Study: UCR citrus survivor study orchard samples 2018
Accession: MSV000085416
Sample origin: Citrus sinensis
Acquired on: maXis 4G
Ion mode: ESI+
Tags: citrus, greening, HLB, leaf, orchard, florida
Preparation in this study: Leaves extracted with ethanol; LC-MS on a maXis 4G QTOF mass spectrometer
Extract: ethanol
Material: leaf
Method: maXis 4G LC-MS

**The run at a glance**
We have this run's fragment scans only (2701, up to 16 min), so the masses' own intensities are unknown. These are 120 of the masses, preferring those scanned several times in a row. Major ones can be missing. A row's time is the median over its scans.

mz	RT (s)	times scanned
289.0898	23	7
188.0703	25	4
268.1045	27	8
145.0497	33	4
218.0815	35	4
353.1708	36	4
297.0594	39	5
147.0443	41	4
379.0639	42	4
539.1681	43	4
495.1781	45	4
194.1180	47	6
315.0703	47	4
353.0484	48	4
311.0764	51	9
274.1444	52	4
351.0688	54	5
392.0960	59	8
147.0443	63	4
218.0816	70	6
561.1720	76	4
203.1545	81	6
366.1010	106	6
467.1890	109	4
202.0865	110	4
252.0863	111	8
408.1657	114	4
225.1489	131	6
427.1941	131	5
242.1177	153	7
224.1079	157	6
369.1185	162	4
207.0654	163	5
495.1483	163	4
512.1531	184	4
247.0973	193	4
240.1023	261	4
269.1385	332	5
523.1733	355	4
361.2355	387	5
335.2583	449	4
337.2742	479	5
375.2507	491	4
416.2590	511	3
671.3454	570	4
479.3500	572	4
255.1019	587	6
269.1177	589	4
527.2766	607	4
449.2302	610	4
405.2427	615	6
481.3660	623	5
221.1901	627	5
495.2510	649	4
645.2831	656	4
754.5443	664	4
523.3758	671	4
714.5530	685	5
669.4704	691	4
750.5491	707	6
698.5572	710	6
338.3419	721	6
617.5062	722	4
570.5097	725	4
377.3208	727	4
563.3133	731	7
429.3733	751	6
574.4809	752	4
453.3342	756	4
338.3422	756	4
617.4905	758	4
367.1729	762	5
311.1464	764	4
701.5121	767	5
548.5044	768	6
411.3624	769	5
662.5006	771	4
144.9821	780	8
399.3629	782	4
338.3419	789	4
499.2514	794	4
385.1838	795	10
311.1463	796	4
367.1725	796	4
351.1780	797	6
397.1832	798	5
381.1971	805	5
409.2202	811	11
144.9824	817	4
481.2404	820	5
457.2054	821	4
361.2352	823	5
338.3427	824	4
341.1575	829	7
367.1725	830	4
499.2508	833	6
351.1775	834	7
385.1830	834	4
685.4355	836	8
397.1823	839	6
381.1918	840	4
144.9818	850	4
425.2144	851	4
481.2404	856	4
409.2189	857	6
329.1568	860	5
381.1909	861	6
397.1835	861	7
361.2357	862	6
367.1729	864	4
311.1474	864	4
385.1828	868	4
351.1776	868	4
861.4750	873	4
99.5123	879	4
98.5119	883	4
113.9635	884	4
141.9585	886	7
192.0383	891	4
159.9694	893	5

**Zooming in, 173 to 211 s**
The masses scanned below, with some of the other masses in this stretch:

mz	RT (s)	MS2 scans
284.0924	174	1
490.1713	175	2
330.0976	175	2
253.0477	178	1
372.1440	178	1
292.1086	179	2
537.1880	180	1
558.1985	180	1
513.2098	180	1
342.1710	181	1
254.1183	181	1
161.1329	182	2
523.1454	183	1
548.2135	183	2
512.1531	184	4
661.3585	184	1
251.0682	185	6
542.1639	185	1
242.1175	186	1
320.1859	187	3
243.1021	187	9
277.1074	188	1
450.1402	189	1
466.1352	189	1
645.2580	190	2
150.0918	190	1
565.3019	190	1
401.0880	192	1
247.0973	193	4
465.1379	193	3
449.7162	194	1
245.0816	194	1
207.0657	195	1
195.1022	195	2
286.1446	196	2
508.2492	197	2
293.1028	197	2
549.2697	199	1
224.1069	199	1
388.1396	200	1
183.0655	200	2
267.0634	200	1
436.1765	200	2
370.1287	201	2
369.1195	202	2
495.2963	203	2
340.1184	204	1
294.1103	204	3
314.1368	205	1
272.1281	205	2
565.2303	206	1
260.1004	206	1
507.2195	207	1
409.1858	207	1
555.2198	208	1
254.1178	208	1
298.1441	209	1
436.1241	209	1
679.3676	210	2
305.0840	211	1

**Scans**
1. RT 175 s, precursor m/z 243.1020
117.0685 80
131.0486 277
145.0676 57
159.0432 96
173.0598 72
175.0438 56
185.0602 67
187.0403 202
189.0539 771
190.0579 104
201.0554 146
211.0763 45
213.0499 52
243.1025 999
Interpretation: Ion formula C15H15O3+; adduct and structure open. Confidence 1.00.
Fragment ions:
  243.1025: precursor
  211.0763: C14H11O2+ (loss of CH4O)
  201.0554: C12H9O3+ (loss of C3H6)
  189.0539: C11H9O3+ (loss of C4H6)
  185.0602: C12H9O2+ (loss of C3H6O)
  173.0598: C11H9O2+ (loss of C4H6O)
  159.0432: C10H7O2+ (loss of C5H8O)
  131.0486: C9H7O+

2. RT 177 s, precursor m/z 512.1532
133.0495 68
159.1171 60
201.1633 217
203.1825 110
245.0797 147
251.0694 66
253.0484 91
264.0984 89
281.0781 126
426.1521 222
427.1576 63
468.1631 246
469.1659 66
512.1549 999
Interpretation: Ion C24H27NNaO10+, likely [M+Na]+ of C24H27NO10; structure open. This scan alone may not settle the call. Confidence 0.77.
Fragment ions:
  512.1549: precursor
  468.1631: C23H27NNaO8+ (loss of CO2)
  426.1521: C21H25NNaO7+ (loss of C3H2O3)
  281.0781: C15H14NaO4+
  264.0984: C15H15NNaO2+
  251.0694: C16H11O3+
  201.1633: C15H21+
  159.1171: C12H15+
  133.0495: C5H9O4+

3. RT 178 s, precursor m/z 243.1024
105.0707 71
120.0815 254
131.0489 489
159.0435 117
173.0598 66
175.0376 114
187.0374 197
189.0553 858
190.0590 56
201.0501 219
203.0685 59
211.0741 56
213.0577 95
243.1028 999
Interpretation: Tentative formulas, best first: C15H15O3+ 0.87. Under C15H15O3+: peaks explained: 189.0553 C11H9O3+, 173.0598 C11H9O2+, 159.0435 C10H7O2+, 131.0489 C9H7O+, 105.0707 C8H9+. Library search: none.

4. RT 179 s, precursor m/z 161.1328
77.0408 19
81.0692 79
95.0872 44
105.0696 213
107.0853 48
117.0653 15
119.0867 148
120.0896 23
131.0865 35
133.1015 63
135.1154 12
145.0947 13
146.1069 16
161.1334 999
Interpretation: Ion formula C12H17+; adduct and structure open. This scan alone may not settle the call. Confidence 0.98.
Fragment ions:
  161.1334: precursor
  133.1015: C10H13+ (loss of C2H4)
  131.0865: C10H11+ (loss of C2H6)
  107.0853: C8H11+ (loss of C4H6)
  105.0696: C8H9+ (loss of C4H8)
  81.0692: C6H9+ (loss of C6H8)

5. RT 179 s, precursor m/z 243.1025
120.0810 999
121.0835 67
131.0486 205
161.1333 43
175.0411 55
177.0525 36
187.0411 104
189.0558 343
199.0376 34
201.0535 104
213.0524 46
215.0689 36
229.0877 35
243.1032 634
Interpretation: By mass alone: 120.0810 C8H10N+. Formula: undetermined. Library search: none.

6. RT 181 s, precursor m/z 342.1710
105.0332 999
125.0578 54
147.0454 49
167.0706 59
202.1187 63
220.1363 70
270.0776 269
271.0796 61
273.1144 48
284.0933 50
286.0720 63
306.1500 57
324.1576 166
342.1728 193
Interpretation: Ion formula C20H24NO4+; adduct and structure open. Confidence 0.97.
Fragment ions:
  342.1728: precursor
  306.1500: C20H20NO2+ (loss of 2 H2O)
  284.0933: C16H14NO4+ (loss of C4H10)
  270.0776: C15H12NO4+ (loss of C5H12)
  167.0706: C9H11O3+
  105.0332: C7H5O+

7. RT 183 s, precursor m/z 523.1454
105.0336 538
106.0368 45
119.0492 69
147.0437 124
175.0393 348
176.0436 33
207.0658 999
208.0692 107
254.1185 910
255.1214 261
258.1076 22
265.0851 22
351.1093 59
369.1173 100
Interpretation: Ion C24H27O13+, likely [M+H]+ of C24H26O13; structure open. Confidence 0.99. Likely class: Organooxygen compounds.
Fragment ions:
  369.1173: C17H21O9+
  351.1093: C17H19O8+
  207.0658: C11H11O4+
  175.0393: C10H7O3+
  147.0437: C9H7O2+
  119.0492: C8H7O+
  105.0336: C7H5O+

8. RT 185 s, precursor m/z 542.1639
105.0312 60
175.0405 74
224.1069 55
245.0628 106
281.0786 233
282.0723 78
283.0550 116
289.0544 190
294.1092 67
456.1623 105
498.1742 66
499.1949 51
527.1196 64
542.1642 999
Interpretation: Best ion formula, uncertain: C25H29NNaO11+. Confidence 0.60.
Fragment ions:
  542.1642: precursor
  498.1742: C24H29NNaO9+ (loss of CO2)
  456.1623: C22H27NNaO8+ (loss of C3H2O3)
  294.1092: C16H17NNaO3+
  282.0723: C14H13NNaO4+
  281.0786: C15H14NaO4+
  245.0628: C8H14NaO7+
  224.1069: C15H14NO+
  105.0312: C5H6NaO+

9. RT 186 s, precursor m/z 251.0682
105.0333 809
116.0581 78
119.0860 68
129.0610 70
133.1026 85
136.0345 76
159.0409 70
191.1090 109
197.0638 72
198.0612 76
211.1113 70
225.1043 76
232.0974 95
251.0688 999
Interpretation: Ion C14H12NaO3+, likely [M+Na]+ of C14H12O3; structure open. Another ion of the same compound would help confirm this. Confidence 0.91.
Fragment ions:
  251.0688: precursor
  159.0409: C8H8NaO2+ (loss of C6H4O)
  105.0333: C7H5O+

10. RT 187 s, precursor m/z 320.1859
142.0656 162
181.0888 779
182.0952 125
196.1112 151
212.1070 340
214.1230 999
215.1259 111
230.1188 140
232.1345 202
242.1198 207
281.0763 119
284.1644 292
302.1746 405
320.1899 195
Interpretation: Ion C18H26NO4+, likely [M+H]+ of C18H25NO4; structure open. Confidence 0.98.
Fragment ions:
  302.1746: C18H24NO3+ (loss of H2O)
  284.1644: C18H22NO2+ (loss of 2 H2O)
  232.1345: C14H18NO2+ (loss of C4H8O2)
  230.1188: C14H16NO2+ (loss of C4H10O2)
  214.1230: C14H16NO+
  142.0656: C10H8N+

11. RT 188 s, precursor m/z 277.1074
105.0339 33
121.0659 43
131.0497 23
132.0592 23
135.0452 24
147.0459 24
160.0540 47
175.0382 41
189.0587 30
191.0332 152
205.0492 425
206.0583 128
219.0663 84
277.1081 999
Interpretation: Ion C15H17O5+, likely [M+H]+ of C15H16O5; structure open. Confidence 0.95.
Fragment ions:
  277.1081: precursor
  219.0663: C12H11O4+ (loss of C3H6O)
  206.0583: C11H10O4+•
  205.0492: C11H9O4+ (loss of C4H8O)
  191.0332: C10H7O4+ (loss of C5H10O)
  175.0382: C10H7O3+
  131.0497: C9H7O+
  105.0339: C7H5O+

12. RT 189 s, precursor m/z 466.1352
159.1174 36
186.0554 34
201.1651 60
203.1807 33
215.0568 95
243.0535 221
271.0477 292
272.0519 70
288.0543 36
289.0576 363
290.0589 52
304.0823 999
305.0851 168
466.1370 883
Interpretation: Ion C21H24NO11+, likely [M+H]+ of C21H23NO11; structure open. Confidence 0.97.
Fragment ions:
  466.1370: precursor
  304.0823: C15H14NO6+
  289.0576: C14H11NO6+•
  271.0477: C14H9NO5+•
  243.0535: C13H9NO4+•

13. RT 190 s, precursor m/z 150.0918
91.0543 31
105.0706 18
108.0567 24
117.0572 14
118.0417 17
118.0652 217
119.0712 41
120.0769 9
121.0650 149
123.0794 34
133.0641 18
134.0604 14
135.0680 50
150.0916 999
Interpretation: Ion formula C9H12NO+; adduct and structure open. Confidence 1.00.
Fragment ions:
  150.0916: precursor
  135.0680: C8H9NO+•
  134.0604: C8H8NO+ (loss of CH4)
  133.0641: C9H9O+ (loss of NH3)
  121.0650: C8H9O+ (loss of CH3N)
  118.0652: C8H8N+ (loss of CH4O)
  108.0567: C7H8O+•
  105.0706: C8H9+ (loss of CH3NO)
  91.0543: C7H7+ (loss of C2H5NO)

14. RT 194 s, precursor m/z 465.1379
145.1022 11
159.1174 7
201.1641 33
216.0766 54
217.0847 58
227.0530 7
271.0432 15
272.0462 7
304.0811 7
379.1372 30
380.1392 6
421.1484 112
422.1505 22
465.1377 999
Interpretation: Ion C20H26NaO11+, likely [M+Na]+ of C20H26O11; structure open. Confidence 0.93.
Fragment ions:
  465.1377: precursor
  421.1484: C19H26NaO9+ (loss of CO2)
  379.1372: C17H24NaO8+ (loss of C3H2O3)
  271.0432: C9H12NaO8+
  227.0530: C8H12NaO6+
  216.0766: C11H13NaO3+•
  201.1641: C15H21+
  159.1174: C12H15+
  145.1022: C11H13+
Possible structures for C20H26O11 [M+Na]+ (probability):
  18% CC=Cc1cc(OC)c(OC2OC(COC(=O)CC(=O)O)C(O)C(O)C2O)c(OC)c1 (in silico)
  82% none of these

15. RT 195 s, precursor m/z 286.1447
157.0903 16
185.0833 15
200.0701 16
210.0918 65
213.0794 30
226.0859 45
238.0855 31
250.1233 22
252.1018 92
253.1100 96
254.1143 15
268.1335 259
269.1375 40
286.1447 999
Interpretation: Ion C17H20NO3+, likely [M+H]+ of C17H19NO3; structure open. Confidence 0.97.
Fragment ions:
  286.1447: precursor
  268.1335: C17H18NO2+ (loss of H2O)
  253.1100: C16H15NO2+•
  252.1018: C16H14NO2+
  250.1233: C17H16NO+ (loss of 2 H2O)
  238.0855: C15H12NO2+
  226.0859: C14H12NO2+ (loss of C3H8O)
  213.0794: C13H11NO2+•
  210.0918: C14H12NO+ (loss of C3H8O2)
  200.0701: C12H10NO2+ (loss of C5H10O)

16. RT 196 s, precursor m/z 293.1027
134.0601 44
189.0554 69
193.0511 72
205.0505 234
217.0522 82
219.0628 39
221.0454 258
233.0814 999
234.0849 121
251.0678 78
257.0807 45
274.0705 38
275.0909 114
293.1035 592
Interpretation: Ion C15H17O6+, likely [M+H]+ of C15H16O6; structure open. Confidence 0.99. Likely class: Coumarins and derivatives.
Fragment ions:
  293.1035: precursor
  275.0909: C15H15O5+ (loss of H2O)
  257.0807: C15H13O4+ (loss of 2 H2O)
  233.0814: C13H13O4+ (loss of C2H4O2)
  221.0454: C11H9O5+ (loss of C4H8O)
  205.0505: C11H9O4+ (loss of C4H8O2)
  189.0554: C11H9O3+
Possible structures for C15H16O6 [M+H]+ (probability):
  32% Grandmarin, COc1cc2c(c3oc(=O)ccc13)C(O)C(O)C(C)(C)O2
  68% none of these

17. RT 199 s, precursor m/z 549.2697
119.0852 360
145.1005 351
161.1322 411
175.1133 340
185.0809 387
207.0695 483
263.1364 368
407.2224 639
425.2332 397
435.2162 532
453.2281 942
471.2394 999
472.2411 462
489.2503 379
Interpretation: Ion formula C29H41O10+; adduct and structure open. Confidence 0.98.
Fragment ions:
  489.2503: C27H37O8+ (loss of C2H4O2)
  471.2394: C27H35O7+ (loss of C2H6O3)
  453.2281: C27H33O6+
  435.2162: C27H31O5+
  425.2332: C26H33O5+
  407.2224: C26H31O4+
  185.0809: C9H13O4+
  161.1322: C12H17+
  145.1005: C11H13+
  119.0852: C9H11+
Possible structures for C29H44O12 [M+H-2H2O]+ (probability):
  10% Ouabain, CC1OC(OC2CC(O)C3(CO)C4C(O)CC5(C)C(C6=CC(=O)OC6)CCC5(O)C4CCC3(O)C2)C(O)C(O)C1O
  90% none of these

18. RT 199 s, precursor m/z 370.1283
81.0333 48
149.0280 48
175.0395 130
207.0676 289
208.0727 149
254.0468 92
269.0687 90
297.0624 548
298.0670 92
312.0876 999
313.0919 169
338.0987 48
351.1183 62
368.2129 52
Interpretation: Best ion formula, uncertain: C20H20NO6+. Confidence 0.51.
Fragment ions:
  312.0876: C17H14NO5+ (loss of C3H6O)
  297.0624: C16H11NO5+•
  208.0727: C11H12O4+•
  207.0676: C14H9NO+•
  175.0395: C10H7O3+
  81.0333: C5H5O+

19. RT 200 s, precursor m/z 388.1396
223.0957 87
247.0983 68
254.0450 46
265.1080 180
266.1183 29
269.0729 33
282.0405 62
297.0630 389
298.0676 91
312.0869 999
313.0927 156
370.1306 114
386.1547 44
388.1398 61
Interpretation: Ion C20H22NO7+, likely [M+H]+ of C20H21NO7; structure open. Confidence 0.89.
Fragment ions:
  388.1398: precursor
  370.1306: C20H20NO6+ (loss of H2O)
  312.0869: C17H14NO5+ (loss of C3H8O2)
  297.0630: C16H11NO5+•
  265.1080: C14H17O5+
  254.0450: C14H8NO4+
  223.0957: C12H15O4+

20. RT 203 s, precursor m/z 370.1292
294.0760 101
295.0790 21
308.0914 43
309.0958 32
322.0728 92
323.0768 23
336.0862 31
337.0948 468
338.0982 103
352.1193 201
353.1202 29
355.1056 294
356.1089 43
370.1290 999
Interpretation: Ion C20H20NO6+, likely [M+H]+ of C20H19NO6; structure open. Confidence 0.95.
Fragment ions:
  370.1290: precursor
  355.1056: C19H17NO6+•
  352.1193: C20H18NO5+ (loss of H2O)
  337.0948: C19H15NO5+•
  336.0862: C19H14NO5+
  322.0728: C18H12NO5+
  308.0914: C18H14NO4+ (loss of C2H6O2)
  294.0760: C17H12NO4+ (loss of C3H8O2)

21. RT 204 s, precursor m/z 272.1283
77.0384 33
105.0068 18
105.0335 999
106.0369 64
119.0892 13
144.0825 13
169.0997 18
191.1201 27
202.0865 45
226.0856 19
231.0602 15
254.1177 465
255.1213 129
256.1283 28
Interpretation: Ion C16H18NO3+, likely [M+H]+ of C16H17NO3; structure open. Confidence 0.96.
Fragment ions:
  254.1177: C16H16NO2+ (loss of H2O)
  202.0865: C12H12NO2+ (loss of C4H6O)
  105.0335: C7H5O+
Possible structures for C16H17NO3 [M+H]+ (probability):
  45% Tembamide, COc1ccc(C(O)CNC(=O)c2ccccc2)cc1
  4% [3-[1-hydroxy-2-(methylamino)ethyl]phenyl] benzoate, CNCC(O)c1cccc(OC(=O)c2ccccc2)c1
  51% none of these

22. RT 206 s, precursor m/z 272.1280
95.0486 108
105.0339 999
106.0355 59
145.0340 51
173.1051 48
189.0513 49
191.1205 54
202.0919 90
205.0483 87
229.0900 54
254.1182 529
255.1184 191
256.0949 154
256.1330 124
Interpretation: Ion C16H18NO3+, likely [M+H]+ of C16H17NO3; structure open. Confidence 0.89.
Fragment ions:
  254.1182: C16H16NO2+ (loss of H2O)
  105.0339: C7H5O+
  95.0486: C6H7O+
Possible structures for C16H17NO3 [M+H]+ (probability):
  45% Tembamide, COc1ccc(C(O)CNC(=O)c2ccccc2)cc1
  4% [3-[1-hydroxy-2-(methylamino)ethyl]phenyl] benzoate, CNCC(O)c1cccc(OC(=O)c2ccccc2)c1
  51% none of these

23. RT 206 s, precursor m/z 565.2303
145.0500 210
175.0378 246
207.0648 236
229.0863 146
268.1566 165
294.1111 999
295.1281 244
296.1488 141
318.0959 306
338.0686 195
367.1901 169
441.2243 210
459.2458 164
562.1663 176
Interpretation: Appears at about the same time as scan 21, and the two masses fit one molecule, C16H17NO3, as [M+H]+ there and [2M+Na]+ here. So this ion is probably C32H34N2NaO6+.
Fragment ions:
  296.1488: C15H22NO5+
  268.1566: C17H20N2O+•
  229.0863: C14H13O3+
  207.0648: C11H11O4+
  145.0500: C6H9O4+

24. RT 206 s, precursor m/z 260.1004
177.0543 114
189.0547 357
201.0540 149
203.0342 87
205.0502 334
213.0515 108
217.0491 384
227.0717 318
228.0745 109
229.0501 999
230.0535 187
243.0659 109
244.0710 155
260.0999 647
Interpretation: Ion C15H15O4+, likely [M+H]+ of C15H14O4; structure open. What was isolated is the M+1 isotope of that ion. Confidence 0.80.

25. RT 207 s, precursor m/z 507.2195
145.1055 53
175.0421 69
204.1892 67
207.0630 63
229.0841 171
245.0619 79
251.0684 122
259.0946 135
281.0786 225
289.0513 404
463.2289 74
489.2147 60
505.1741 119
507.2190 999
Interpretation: Mass differences fit CO2 to 463.2289. Formula: undetermined. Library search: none.

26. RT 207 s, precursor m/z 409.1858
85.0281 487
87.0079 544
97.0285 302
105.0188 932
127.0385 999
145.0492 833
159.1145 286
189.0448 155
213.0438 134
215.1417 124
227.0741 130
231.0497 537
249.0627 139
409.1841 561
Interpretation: Best ion formula, uncertain: C21H29O8+. Confidence 0.62.
Fragment ions:
  409.1841: precursor
  231.0497: C9H11O7+
  145.0492: C6H9O4+
  127.0385: C6H7O3+
  105.0188: C3H5O4+
  97.0285: C5H5O2+
  87.0079: C3H3O3+
  85.0281: C4H5O2+

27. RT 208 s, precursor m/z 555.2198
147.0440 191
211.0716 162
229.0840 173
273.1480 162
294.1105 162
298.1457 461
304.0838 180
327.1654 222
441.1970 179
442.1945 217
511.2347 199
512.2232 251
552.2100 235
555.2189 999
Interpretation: Best ion formula, uncertain: C28H36NaO10+. This scan alone may not settle the call.

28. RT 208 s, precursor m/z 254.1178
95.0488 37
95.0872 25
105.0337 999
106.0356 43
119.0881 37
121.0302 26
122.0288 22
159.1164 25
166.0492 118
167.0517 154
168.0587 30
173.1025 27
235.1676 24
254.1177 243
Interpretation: Comes out with scan 21, and the two masses fit one molecule, C16H17NO3, as [M+H]+ there and [M+H-H2O]+ here. So this ion is probably C16H16NO2+.
Fragment ions:
  254.1177: precursor
  105.0337: C7H5O+

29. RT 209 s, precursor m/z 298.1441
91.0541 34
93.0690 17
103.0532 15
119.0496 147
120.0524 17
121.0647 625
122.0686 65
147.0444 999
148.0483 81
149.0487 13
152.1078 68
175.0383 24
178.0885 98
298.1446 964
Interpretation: Ion formula C18H20NO3+; adduct and structure open. Confidence 1.00.
Fragment ions:
  298.1446: precursor
  152.1078: C9H14NO+
  147.0444: C9H7O2+
  121.0647: C8H9O+
  119.0496: C8H7O+

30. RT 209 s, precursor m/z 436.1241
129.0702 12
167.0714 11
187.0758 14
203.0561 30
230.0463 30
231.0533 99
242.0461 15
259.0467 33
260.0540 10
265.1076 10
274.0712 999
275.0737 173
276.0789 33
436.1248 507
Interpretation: Ion C20H22NO10+, likely [M+H]+ of C20H21NO10; structure open. Confidence 0.92.
Fragment ions:
  436.1248: precursor
  274.0712: C14H12NO5+

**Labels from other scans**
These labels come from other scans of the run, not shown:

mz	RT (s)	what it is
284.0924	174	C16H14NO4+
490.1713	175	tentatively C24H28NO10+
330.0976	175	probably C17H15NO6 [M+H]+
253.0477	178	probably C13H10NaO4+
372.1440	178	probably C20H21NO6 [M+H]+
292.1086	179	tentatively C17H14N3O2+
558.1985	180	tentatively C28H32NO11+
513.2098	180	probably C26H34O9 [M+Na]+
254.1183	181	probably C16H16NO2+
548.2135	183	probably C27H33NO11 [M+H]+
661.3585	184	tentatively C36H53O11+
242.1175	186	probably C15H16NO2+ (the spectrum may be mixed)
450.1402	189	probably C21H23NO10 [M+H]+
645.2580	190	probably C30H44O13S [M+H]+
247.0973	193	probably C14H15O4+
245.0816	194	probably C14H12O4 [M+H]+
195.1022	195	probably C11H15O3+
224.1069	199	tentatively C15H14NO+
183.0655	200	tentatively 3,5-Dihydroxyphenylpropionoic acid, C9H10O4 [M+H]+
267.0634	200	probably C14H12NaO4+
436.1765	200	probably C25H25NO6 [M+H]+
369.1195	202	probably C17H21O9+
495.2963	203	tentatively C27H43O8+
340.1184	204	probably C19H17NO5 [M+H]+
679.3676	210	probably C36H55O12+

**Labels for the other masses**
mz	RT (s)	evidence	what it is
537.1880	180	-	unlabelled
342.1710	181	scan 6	C20H24NO4+
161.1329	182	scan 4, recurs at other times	probably C12H17+ (perhaps background, or a peak's tail)
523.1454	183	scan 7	probably C24H26O13 [M+H]+
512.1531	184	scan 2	probably C24H27NO10 [M+Na]+
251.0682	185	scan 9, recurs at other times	probably C14H12O3 [M+Na]+ (perhaps background, or a peak's tail)
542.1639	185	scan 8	tentatively C25H29NNaO11+
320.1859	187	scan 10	probably C18H25NO4 [M+H]+
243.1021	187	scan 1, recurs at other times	C15H15O3+ (perhaps background, or a peak's tail)
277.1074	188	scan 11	probably C15H16O5 [M+H]+
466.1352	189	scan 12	probably C21H23NO11 [M+H]+
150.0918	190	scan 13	C9H12NO+
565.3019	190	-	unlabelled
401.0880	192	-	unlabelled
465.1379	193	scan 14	probably C20H26O11 [M+Na]+
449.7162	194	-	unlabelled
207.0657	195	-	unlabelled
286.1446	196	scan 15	probably C17H19NO3 [M+H]+
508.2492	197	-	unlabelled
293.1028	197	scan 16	probably C15H16O6 [M+H]+
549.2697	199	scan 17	C29H41O10+
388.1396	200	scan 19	probably C20H21NO7 [M+H]+
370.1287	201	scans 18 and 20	probably C20H19NO6 [M+H]+
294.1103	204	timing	probably [M+Na]+ of the molecule that gives 272.1281 (C16H17NO3)
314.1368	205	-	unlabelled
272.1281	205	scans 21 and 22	probably C16H17NO3 [M+H]+
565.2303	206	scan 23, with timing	probably [2M+Na]+ of the molecule that gives 272.1281 (C16H17NO3)
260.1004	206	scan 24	perhaps an isotope peak of C15H15O4+
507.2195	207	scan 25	unlabelled
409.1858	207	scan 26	tentatively C21H29O8+
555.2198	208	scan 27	tentatively C28H36NaO10+
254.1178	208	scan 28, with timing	probably [M+H-H2O]+ of the molecule that gives 272.1281 (C16H17NO3)
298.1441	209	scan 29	C18H20NO3+
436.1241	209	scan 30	probably C20H21NO10 [M+H]+
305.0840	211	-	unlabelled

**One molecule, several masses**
- At 205 s, 4 masses probably come from one molecule, C16H17NO3: 272.1281 [M+H]+, 294.1103 [M+Na]+, 254.1178 [M+H-H2O]+ and 565.2303 [2M+Na]+.